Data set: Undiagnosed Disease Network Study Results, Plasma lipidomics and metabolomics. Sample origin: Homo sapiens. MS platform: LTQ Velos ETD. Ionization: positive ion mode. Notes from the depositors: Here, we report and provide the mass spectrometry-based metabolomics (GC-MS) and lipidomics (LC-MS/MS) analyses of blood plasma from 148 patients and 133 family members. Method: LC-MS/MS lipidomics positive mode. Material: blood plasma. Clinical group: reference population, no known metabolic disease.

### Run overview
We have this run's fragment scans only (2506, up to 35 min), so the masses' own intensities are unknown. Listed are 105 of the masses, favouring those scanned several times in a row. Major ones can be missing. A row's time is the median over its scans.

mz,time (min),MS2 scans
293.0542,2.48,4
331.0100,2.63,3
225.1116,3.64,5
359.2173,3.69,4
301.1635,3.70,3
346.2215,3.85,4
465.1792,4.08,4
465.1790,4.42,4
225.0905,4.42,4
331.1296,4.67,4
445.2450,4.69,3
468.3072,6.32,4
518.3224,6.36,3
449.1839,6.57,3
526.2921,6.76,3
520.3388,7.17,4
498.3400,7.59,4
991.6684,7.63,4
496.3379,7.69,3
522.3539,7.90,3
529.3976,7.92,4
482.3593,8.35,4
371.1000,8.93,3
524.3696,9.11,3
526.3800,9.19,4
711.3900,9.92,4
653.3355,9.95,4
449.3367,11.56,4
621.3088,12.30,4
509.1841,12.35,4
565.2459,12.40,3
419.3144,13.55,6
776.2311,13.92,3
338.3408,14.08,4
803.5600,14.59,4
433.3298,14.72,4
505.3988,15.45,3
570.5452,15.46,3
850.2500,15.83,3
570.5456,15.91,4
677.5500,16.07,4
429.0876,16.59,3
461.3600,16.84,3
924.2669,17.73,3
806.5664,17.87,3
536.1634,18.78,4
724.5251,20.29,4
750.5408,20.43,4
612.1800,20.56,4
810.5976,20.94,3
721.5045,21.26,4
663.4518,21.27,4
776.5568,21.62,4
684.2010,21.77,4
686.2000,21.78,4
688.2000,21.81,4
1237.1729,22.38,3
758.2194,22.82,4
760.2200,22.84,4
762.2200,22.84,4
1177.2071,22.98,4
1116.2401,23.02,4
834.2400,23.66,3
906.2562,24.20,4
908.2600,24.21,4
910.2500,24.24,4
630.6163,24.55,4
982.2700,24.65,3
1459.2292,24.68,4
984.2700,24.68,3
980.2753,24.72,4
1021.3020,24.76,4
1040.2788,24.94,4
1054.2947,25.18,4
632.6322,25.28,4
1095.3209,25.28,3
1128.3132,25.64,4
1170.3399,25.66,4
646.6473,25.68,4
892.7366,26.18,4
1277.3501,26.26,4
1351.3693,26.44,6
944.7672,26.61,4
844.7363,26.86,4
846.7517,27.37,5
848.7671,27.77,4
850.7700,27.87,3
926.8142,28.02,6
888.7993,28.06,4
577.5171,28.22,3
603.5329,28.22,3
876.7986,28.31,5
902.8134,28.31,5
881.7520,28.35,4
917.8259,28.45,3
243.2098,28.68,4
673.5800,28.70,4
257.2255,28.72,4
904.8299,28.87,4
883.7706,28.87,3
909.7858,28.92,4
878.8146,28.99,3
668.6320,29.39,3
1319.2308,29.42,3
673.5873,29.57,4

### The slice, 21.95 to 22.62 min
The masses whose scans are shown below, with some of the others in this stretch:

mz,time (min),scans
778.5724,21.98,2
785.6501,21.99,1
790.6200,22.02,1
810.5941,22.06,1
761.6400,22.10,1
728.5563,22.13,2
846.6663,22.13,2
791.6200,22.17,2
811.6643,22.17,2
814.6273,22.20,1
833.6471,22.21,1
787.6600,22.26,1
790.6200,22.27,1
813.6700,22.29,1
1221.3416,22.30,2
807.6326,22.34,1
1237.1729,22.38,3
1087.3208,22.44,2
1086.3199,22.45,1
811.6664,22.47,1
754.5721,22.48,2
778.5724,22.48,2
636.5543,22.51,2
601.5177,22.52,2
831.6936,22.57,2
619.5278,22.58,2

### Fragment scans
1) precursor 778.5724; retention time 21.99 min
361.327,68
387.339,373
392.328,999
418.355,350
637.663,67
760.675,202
Ion formula probably C45H81NO7P+.
Peak assignments: 392.328 = C21H47NO3P+

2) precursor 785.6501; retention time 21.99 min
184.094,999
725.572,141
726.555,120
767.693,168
Ion formula probably C45H90N2O6P+.

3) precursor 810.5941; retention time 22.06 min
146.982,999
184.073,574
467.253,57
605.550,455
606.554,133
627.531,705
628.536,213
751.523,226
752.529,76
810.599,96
Ion formula probably C44H86NNaO8P+. This scan alone may not settle the call. Confidence 0.85.
Peak assignments: 146.982 = C2H5NaO4P+; 467.253 = C23H41NaO6P+; 605.550 = C39H73O4+; 627.531 = C39H72NaO4+; 751.523 = C41H77NaO8P+ loss of C3H9N; 810.599 = precursor

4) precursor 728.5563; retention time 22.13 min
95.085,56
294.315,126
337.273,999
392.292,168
Ion formula C41H79NO7P+; adduct and structure open. Confidence 1.00.
Peak assignments: 95.085 = C7H11+; 294.315 = C20H40N+; 337.273 = C21H37O3+; 392.292 = C20H43NO4P+

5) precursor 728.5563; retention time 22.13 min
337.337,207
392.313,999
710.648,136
Ion formula probably C41H79NO7P+. This scan alone may not settle the call.

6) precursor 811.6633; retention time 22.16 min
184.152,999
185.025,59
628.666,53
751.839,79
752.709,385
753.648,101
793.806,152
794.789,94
Ion formula C47H92N2O6P+; adduct and structure open. This scan alone may not settle the call. Some main peaks are unassigned, so the spectrum may be mixed.

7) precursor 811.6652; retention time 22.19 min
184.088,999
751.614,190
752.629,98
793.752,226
Probably SM 42:3;O2, C47H91N2O6P, as [M+H]+. This scan alone may not settle the call. Confidence 0.82.
Peak assignments: 752.629 = C45H87NO5P+ loss of C2H5NO

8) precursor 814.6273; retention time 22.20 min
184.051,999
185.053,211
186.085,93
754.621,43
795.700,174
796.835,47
Probably PC 38:2, C46H88NO8P, as [M+H]+. This scan alone may not settle the call. Confidence 0.90.

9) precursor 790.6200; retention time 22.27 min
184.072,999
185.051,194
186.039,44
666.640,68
Tentatively the lipid PC 36:1 (C44H86NO8P, [M+H]+). What was isolated is the M+2 isotope of that ion. Confidence 0.56.

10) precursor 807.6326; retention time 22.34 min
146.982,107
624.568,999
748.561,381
Tentatively the lipid SM 40:2;O2 (C45H89N2O6P, [M+Na]+). Confidence 0.51.
Peak assignments: 146.982 = C2H5NaO4P+; 748.561 = C42H80NNaO6P+ loss of C3H9N

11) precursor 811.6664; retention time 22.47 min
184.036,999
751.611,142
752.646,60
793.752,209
Likely formula C47H91N2O6P ([M+H]+, ion C47H92N2O6P+). This scan alone may not settle the call. Confidence 0.71.
Peak assignments: 184.036 = C4H11NO5P+; 751.611 = C44H84N2O5P+ loss of C3H8O

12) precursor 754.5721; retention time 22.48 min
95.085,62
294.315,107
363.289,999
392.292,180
Ion formula C43H81NO7P+; adduct and structure open. Confidence 1.00.
Peak assignments: 95.085 = C7H11+; 294.315 = C20H40N+; 363.289 = C23H39O3+; 392.292 = C20H43NO4P+

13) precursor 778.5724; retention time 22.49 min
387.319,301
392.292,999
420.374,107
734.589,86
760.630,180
Ion formula probably C45H81NO7P+. Confidence 0.82. Class: Glycerophospholipids.
Peak assignments: 392.292 = C20H43NO4P+

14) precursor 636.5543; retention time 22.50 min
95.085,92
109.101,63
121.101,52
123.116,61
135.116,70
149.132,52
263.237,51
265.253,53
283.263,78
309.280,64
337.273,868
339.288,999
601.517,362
Fragments are those of a diacylglycerol. Mass fits DG 18:1_18:2, C39H70O5, as [M+NH4]+.
Peak assignments: 95.085 = C7H11+; 109.101 = C8H13+; 121.101 = C9H13+; 123.116 = C9H15+; 135.116 = C10H15+; 149.132 = C11H17+; 263.237 = C18H31O+; 265.253 = C18H33O+; 283.263 = C18H35O2+; 337.273 = C21H37O3+; 339.288 = C21H39O3+; 601.517 = C39H69O4+ loss of H2O + NH3

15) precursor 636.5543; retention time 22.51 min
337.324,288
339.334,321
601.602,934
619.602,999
Likely inorganic or metal-containing ion. Confidence 0.80.

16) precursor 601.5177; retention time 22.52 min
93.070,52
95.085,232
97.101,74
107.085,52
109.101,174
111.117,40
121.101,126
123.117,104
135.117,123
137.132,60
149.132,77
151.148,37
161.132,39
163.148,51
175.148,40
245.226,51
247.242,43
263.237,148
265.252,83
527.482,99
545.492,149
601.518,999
Comes out with scan 14, and together they fit one molecule, C39H70O5, as [M+NH4]+ there and [M+H-H2O]+ here. That would make the ion C39H69O4+.
Peak assignments: 93.070 = C7H9+; 95.085 = C7H11+; 97.101 = C7H13+; 107.085 = C8H11+; 109.101 = C8H13+; 111.117 = C8H15+; 121.101 = C9H13+; 123.117 = C9H15+; 135.117 = C10H15+; 137.132 = C10H17+; 149.132 = C11H17+; 151.148 = C11H19+; 161.132 = C12H17+; 163.148 = C12H19+; 175.148 = C13H19+; 245.226 = C18H29+; 247.242 = C18H31+; 263.237 = C18H31O+; 265.252 = C18H33O+; 527.482 = C36H63O2+ loss of C3H6O2; 545.492 = C36H65O3+ loss of C3H4O; 601.518 = precursor

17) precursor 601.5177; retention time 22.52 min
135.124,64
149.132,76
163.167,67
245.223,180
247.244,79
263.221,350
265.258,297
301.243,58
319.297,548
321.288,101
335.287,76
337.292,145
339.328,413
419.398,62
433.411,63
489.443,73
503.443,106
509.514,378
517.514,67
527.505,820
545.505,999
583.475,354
Comes out with scan 14, and together they fit one molecule, C39H70O5, as [M+NH4]+ there and [M+H-H2O]+ here. So this ion is probably C39H69O4+.

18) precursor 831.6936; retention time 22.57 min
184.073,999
Likely formula C47H95N2O7P ([M+H]+, ion C47H96N2O7P+). Confidence 0.79.
Peak assignments: 184.073 = C5H15NO4P+

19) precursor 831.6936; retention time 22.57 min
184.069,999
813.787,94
Ion formula probably C47H96N2O7P+. This scan alone may not settle the call.

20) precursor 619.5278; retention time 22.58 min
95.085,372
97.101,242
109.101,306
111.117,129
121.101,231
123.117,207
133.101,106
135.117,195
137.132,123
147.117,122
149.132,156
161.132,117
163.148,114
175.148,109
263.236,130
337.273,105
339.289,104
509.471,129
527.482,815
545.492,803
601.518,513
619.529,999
Ion formula probably C39H71O5+.
Peak assignments: 95.085 = C7H11+; 97.101 = C7H13+; 109.101 = C8H13+; 111.117 = C8H15+; 121.101 = C9H13+; 123.117 = C9H15+; 133.101 = C10H13+; 135.117 = C10H15+; 137.132 = C10H17+; 147.117 = C11H15+; 149.132 = C11H17+; 161.132 = C12H17+; 163.148 = C12H19+; 175.148 = C13H19+; 263.236 = C18H31O+; 337.273 = C21H37O3+; 339.289 = C21H39O3+; 509.471 = C36H61O+; 527.482 = C36H63O2+ loss of C3H8O3; 545.492 = C36H65O3+ loss of C3H6O2; 601.518 = C39H69O4+ loss of H2O; 619.529 = precursor

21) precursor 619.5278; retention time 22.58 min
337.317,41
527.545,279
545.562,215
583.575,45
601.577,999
Likely inorganic or metal-containing ion. Confidence 0.80.

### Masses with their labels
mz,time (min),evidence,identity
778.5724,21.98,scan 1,tentatively C45H81NO7P+
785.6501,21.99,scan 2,tentatively C45H90N2O6P+
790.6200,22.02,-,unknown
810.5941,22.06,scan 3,tentatively C44H86NNaO8P+
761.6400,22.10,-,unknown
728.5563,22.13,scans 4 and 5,C41H79NO7P+
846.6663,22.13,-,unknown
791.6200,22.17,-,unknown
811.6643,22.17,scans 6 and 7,"likely SM 42:3;O2, C47H91N2O6P [M+H]+"
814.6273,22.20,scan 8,"likely PC 38:2, C46H88NO8P [M+H]+"
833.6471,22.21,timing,probably [M+Na]+ of the molecule that gives 811.6643 (likely SM 42:3;O2)
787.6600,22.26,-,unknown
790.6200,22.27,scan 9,perhaps an isotope peak of C44H87NO8P+
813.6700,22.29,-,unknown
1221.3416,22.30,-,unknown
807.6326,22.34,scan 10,"tentatively SM 40:2;O2, C45H89N2O6P [M+Na]+"
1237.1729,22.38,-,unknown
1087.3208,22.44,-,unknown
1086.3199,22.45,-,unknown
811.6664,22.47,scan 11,probably C47H91N2O6P [M+H]+
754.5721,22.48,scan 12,C43H81NO7P+
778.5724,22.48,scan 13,tentatively C45H81NO7P+
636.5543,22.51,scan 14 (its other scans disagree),"DG 18:1_18:2, C39H70O5 [M+NH4]+"
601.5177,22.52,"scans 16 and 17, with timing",probably [M+H-H2O]+ of the molecule that gives 636.5543 (DG 18:1_18:2)
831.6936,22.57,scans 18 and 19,probably C47H95N2O7P [M+H]+
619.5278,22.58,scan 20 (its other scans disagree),tentatively C39H71O5+

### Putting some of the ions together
- At 22.17 min, 2 masses probably come from one molecule, likely SM 42:3;O2 (C47H91N2O6P): 811.6643 [M+H]+ and 833.6471 [M+Na]+.
- At 22.51 min, 2 masses probably come from one molecule, DG 18:1_18:2 (C39H70O5): 636.5543 [M+NH4]+ and 601.5177 [M+H-H2O]+.